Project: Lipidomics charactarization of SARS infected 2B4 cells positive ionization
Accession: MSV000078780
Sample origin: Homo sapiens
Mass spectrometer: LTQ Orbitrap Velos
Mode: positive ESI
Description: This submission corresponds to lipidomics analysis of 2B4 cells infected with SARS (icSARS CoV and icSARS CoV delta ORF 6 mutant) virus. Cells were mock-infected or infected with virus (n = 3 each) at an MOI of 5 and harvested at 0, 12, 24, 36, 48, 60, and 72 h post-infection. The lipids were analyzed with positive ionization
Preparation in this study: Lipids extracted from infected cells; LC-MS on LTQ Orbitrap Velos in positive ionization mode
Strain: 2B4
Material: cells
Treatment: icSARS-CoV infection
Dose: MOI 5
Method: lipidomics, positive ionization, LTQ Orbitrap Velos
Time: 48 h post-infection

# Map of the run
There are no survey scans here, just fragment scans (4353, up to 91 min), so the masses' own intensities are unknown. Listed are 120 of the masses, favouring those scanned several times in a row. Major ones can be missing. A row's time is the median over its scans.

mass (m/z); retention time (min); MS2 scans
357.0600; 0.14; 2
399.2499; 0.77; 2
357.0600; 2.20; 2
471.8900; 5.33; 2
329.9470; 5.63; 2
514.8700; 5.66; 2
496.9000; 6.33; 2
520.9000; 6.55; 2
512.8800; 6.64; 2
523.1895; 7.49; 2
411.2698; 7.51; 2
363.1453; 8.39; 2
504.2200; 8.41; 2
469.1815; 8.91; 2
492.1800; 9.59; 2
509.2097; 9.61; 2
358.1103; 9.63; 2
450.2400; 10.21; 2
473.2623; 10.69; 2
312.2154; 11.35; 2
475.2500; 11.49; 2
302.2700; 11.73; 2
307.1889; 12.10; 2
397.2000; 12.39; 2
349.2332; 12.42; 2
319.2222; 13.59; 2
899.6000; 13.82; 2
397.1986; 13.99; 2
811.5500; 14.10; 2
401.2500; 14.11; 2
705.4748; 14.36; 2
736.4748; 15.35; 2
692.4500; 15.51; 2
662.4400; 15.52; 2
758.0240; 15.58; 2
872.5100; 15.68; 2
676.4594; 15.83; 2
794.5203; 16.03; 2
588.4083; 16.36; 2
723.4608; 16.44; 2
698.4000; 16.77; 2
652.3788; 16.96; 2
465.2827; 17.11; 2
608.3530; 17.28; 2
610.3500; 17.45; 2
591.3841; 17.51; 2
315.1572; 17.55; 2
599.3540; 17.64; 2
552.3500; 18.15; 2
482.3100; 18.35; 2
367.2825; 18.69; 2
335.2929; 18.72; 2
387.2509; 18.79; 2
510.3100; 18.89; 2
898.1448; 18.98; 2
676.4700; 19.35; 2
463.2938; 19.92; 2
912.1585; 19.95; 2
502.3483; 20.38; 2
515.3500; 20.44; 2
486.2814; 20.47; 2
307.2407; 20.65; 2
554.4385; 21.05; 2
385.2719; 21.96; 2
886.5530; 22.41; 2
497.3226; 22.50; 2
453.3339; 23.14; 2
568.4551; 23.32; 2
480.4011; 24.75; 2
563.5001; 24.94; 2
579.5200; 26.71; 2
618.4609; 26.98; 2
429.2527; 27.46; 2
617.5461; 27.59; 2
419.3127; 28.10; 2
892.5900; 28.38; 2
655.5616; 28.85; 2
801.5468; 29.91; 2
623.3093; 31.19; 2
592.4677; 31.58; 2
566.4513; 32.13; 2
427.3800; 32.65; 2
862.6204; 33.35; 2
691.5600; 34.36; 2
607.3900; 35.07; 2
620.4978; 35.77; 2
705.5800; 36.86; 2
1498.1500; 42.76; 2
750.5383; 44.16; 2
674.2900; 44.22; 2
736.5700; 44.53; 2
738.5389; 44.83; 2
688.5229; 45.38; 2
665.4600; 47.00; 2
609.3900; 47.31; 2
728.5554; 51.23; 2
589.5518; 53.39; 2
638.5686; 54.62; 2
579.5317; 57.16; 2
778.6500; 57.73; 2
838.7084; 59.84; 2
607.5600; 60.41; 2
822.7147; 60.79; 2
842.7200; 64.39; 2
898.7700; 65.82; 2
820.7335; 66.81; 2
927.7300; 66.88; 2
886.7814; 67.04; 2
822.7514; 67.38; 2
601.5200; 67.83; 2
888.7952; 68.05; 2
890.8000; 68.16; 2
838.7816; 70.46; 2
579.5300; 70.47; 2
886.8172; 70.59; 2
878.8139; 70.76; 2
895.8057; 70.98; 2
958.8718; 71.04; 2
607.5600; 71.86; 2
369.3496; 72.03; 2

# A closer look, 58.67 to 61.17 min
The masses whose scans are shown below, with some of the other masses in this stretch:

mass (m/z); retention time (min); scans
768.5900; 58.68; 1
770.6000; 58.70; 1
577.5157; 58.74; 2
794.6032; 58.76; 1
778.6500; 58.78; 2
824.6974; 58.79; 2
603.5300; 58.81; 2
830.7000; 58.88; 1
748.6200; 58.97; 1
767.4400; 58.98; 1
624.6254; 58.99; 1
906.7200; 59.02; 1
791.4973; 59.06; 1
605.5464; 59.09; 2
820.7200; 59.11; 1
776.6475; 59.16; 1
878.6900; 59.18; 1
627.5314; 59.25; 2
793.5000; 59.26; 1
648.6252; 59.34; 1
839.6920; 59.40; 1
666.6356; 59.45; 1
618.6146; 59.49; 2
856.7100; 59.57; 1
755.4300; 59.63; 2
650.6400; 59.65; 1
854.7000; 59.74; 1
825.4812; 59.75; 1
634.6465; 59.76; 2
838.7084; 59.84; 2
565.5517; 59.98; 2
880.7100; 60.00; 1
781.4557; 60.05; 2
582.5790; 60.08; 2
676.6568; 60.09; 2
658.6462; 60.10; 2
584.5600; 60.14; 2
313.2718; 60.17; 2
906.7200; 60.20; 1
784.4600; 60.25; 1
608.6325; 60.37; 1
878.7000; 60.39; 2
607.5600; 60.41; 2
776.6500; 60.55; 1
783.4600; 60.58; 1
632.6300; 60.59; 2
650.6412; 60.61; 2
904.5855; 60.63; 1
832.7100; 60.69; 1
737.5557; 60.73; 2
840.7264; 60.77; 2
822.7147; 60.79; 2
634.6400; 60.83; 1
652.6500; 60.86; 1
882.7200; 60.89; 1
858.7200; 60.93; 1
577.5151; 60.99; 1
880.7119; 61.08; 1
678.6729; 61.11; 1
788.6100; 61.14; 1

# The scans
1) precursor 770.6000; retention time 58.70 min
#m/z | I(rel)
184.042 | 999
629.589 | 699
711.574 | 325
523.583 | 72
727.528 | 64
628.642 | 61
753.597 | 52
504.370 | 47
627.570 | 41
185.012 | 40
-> Best ion formula, uncertain: C44H85NO7P+.

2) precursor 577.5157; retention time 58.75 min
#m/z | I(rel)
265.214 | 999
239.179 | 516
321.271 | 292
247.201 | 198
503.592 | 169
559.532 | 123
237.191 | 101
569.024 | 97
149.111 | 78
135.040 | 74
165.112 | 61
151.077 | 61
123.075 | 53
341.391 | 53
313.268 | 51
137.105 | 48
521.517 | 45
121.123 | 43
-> Assigned ions: 265.214 C17H29O2+, 239.179 C18H23+, 165.112 C7H17O4+. Best ion formula, uncertain: C37H69O4+. Estimated probability 0.84.

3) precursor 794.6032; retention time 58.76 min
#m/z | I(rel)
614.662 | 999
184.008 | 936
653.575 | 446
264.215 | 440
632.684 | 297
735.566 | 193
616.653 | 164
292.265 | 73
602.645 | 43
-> Best ion formula, uncertain: C46H85NO7P+. This scan alone may not settle the call.

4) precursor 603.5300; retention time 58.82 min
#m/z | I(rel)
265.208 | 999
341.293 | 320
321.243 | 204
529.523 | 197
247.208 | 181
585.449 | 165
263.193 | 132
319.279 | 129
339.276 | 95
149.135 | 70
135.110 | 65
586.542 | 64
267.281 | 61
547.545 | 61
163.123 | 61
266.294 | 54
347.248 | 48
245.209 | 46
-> Ion formula C39H71O4+; adduct and structure open. This scan alone may not settle the call.

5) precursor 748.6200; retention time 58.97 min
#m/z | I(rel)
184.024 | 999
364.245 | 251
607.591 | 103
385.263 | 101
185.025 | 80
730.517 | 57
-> Best ion formula, uncertain: C42H87NO7P+. This scan alone may not settle the call.

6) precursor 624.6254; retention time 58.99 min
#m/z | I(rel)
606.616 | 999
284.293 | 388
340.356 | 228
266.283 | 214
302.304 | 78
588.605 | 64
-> Cer 40:0;O2, C40H81NO3, [M+H]+ (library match). Sum composition; the individual chains are not resolved. (ceramide)

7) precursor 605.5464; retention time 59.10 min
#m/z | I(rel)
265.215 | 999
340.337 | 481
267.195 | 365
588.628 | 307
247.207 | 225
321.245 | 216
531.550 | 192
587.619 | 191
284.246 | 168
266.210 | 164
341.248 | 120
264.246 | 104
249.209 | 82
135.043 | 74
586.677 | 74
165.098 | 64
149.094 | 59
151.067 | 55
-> Fragments: 267.195 C16H27O3+, 265.215 C17H29O2+, 135.043 C8H7O2+. Best ion formula, uncertain: C39H73O4+.

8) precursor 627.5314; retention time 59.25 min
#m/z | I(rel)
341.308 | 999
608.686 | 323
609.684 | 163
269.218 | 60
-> Best ion formula, uncertain: C41H71O4+. This scan alone may not settle the call. Some main peaks are unassigned, so the spectrum may be mixed.

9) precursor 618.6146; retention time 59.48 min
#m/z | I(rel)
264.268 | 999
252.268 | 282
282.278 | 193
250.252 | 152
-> Assigned product ions: 282.278 C18H36NO+, 264.268 C18H34N+, 252.268 C17H34N+. The fragments point to ceramide: Cer 18:1;O2/23:0, C41H81NO3, [M+H-H2O]+. Double-bond positions are not determined.

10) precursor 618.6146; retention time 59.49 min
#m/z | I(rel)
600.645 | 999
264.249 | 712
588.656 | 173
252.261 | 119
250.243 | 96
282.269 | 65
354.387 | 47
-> Ion formula C41H80NO2+; adduct and structure open. This scan alone may not settle the call. Some main peaks are unassigned, so the spectrum may be mixed.

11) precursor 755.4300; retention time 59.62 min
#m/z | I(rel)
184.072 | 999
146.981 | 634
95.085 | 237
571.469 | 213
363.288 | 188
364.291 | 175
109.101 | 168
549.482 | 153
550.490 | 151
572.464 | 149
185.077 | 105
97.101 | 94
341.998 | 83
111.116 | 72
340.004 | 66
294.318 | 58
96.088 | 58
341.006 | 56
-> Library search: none. No formula scored well. Small ions: 111.116 C8H15+, 109.101 C8H13+, 97.101 C7H13+, 95.085 C7H11+.

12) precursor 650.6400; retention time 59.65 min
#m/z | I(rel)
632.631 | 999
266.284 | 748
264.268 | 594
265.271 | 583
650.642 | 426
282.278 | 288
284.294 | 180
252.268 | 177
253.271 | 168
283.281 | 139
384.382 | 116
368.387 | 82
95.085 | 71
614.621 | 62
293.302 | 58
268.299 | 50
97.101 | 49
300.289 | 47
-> Cer 18:1;O2/24:0, C42H83NO3, [M+H]+; ceramide by its class-specific fragments.

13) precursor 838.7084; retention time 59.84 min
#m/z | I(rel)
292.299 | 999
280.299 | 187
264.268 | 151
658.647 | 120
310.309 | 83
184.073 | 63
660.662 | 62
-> Fragment formulas: 660.662 C44H86NO2+, 658.647 C44H84NO2+, 310.309 C20H40NO+, 292.299 C20H38N+, 280.299 C19H38N+, 264.268 C18H34N+. Ion C50H96NO8+, likely [M+H]+ of C50H95NO8; structure open. Estimated probability 0.98. Class: Sphingolipids.

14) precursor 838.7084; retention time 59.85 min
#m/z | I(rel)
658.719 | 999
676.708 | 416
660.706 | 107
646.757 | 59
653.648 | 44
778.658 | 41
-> Ion C50H96NO8+, likely [M+H]+ of C50H95NO8; structure open. Estimated probability 0.91. Class: Sphingolipids. This scan alone may not settle the call.

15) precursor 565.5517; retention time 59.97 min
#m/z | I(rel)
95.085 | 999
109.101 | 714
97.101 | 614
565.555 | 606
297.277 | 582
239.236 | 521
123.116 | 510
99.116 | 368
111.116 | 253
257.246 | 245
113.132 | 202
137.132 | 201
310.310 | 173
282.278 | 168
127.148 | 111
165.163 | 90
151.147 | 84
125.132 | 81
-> Best ion formula, uncertain: C37H73O3+. This ion alone may not settle the call. Estimated probability 0.60.

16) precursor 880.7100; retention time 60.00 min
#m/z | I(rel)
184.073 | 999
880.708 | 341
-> [M+H]+ of PC O-44:4, C52H98NO7P. Estimated probability 0.91.

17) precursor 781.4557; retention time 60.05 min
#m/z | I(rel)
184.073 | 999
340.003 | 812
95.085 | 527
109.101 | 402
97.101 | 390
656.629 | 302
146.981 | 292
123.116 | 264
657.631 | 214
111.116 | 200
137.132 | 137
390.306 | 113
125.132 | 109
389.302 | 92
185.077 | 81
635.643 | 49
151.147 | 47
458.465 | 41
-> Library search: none. No formula scored well. Small ions: 123.116 C9H15+, 111.116 C8H15+, 109.101 C8H13+, 97.101 C7H13+, 95.085 C7H11+.

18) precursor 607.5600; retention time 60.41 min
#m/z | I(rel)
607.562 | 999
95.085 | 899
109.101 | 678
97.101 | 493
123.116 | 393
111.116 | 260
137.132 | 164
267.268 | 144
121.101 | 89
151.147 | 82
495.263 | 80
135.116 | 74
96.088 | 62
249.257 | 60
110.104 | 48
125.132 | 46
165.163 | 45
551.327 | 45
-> Ion formula C39H75O4+; adduct and structure open. Estimated probability 1.00. Class: Glycerolipids.

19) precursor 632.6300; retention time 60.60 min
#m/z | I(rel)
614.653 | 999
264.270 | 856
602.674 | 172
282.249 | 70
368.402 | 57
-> Best ion formula, uncertain: C42H82NO2+. This scan alone may not settle the call. Some main peaks are unassigned, so the spectrum may be mixed.

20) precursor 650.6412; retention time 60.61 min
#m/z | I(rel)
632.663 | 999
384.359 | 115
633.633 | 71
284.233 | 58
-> Best ion formula, uncertain: C42H84NO3+. This scan alone may not settle the call.

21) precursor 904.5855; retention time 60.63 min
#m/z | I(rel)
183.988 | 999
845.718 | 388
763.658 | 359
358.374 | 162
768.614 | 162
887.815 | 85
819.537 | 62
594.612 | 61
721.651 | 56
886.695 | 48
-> Best ion formula, uncertain: C47H87NO13P+. This scan alone may not settle the call.

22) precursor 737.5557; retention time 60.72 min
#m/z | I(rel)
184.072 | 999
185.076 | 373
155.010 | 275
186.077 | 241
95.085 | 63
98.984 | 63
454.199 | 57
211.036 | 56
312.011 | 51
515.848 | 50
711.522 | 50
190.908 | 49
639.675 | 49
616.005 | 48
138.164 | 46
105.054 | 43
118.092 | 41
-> Fragment formulas: 184.072 C5H15NO4P+, 155.010 C3H8O5P+, 95.085 C7H11+. Likely the lipid SM 37:5;O2 (C42H77N2O6P, [M+H]+). Estimated probability 0.76.

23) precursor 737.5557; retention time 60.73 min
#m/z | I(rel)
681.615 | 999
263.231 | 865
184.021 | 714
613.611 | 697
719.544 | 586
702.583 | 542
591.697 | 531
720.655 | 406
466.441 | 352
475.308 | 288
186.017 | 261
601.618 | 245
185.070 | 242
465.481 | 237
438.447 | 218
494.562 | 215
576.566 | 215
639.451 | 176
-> Best ion formula, uncertain: C42H78N2O6P+. This scan alone may not settle the call.

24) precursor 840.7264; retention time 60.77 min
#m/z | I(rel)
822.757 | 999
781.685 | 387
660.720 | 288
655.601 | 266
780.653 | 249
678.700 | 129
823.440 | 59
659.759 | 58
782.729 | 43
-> Best ion formula, uncertain: C50H98NO8+. This scan alone may not settle the call.

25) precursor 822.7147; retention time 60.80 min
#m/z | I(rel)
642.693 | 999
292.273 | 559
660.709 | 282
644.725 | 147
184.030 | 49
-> Ion formula C50H96NO7+; adduct and structure open. This scan alone may not settle the call.

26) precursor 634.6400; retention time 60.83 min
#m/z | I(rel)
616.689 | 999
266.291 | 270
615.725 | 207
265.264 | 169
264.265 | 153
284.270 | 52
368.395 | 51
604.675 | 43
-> Reads as inorganic or metal-containing ion. This scan alone may not settle the call. Estimated probability 0.78.

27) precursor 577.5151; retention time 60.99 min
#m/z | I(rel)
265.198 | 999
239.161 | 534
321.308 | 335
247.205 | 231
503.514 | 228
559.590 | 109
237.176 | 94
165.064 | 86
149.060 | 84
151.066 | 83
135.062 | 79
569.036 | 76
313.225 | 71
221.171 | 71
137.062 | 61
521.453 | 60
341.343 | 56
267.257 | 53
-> Ion formula C37H69O4+; adduct and structure open. This scan alone may not settle the call.

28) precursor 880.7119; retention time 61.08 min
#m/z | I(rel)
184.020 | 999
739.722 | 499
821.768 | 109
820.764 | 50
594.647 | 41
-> Ion formula C52H99NO7P+; adduct and structure open. This scan alone may not settle the call.

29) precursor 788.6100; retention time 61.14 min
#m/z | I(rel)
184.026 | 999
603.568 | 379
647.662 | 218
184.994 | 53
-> Best ion formula, uncertain: C44H87NO8P+. This scan alone may not settle the call.

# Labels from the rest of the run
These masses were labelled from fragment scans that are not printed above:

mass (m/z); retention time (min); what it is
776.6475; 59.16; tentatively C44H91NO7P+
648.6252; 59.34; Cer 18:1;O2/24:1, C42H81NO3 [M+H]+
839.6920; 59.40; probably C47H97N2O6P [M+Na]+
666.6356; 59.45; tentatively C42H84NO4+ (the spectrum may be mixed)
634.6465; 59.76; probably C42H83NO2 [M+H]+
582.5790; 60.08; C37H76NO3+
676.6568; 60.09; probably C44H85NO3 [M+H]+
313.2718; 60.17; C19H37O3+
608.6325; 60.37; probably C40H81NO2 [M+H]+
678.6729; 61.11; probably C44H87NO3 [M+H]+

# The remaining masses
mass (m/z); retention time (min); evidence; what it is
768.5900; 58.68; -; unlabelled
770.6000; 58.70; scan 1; tentatively C44H85NO7P+
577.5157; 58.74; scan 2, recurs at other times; tentatively C37H69O4+ (perhaps background, or a peak's tail)
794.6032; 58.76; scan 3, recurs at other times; tentatively C46H85NO7P+ (perhaps background, or a peak's tail)
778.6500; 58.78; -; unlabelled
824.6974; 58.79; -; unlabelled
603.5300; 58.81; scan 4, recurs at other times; probably C39H71O4+ (perhaps background, or a peak's tail)
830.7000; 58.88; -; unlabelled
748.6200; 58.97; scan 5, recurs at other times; tentatively C42H87NO7P+ (perhaps background, or a peak's tail)
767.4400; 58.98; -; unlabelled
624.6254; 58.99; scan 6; putatively Cer 40:0;O2, C40H81NO3 [M+H]+
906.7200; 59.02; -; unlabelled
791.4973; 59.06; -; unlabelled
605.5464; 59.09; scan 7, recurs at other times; tentatively C39H73O4+ (perhaps background, or a peak's tail)
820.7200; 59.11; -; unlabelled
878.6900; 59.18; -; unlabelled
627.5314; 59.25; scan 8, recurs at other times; tentatively C41H71O4+ (the spectrum may be mixed) (perhaps background, or a peak's tail)
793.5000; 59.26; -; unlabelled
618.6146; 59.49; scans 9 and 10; Cer 18:1;O2/23:0, C41H81NO3 [M+H-H2O]+
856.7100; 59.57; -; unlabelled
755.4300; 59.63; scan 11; unlabelled
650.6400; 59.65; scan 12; Cer 18:1;O2/24:0, C42H83NO3 [M+H]+
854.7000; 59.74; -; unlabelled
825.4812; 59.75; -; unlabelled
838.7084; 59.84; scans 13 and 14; probably C50H95NO8 [M+H]+
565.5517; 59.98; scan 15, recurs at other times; tentatively C37H73O3+ (perhaps background, or a peak's tail)
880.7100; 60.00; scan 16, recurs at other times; PC O-44:4, C52H98NO7P [M+H]+ (perhaps background, or a peak's tail)
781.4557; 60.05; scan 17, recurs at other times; unlabelled (perhaps background, or a peak's tail)
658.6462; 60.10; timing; probably [M+H-H2O]+ of the molecule that gives 676.6568 (C44H85NO3)
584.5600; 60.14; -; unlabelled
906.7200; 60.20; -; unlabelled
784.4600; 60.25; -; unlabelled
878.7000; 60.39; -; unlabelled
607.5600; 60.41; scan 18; C39H75O4+
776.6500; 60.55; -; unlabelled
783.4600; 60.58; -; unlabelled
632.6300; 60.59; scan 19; tentatively C42H82NO2+ (the spectrum may be mixed)
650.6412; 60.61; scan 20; tentatively C42H84NO3+
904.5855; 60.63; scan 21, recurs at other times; tentatively C47H87NO13P+ (perhaps background, or a peak's tail)
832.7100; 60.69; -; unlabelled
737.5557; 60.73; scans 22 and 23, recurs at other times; likely SM 37:5;O2, C42H77N2O6P [M+H]+ (perhaps background, or a peak's tail)
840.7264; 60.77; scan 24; tentatively C50H98NO8+
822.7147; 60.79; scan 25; probably C50H96NO7+
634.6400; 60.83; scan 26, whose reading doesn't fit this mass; unlabelled
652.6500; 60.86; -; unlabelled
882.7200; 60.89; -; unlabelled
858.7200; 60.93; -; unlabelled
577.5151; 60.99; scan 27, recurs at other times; probably C37H69O4+ (perhaps background, or a peak's tail)
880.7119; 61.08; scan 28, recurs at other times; probably C52H99NO7P+ (perhaps background, or a peak's tail)
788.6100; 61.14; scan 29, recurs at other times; tentatively C44H87NO8P+ (perhaps background, or a peak's tail)

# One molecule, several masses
- At 60.09 min, 2 masses probably come from one molecule, C44H85NO3: 676.6568 [M+H]+ and 658.6462 [M+H-H2O]+.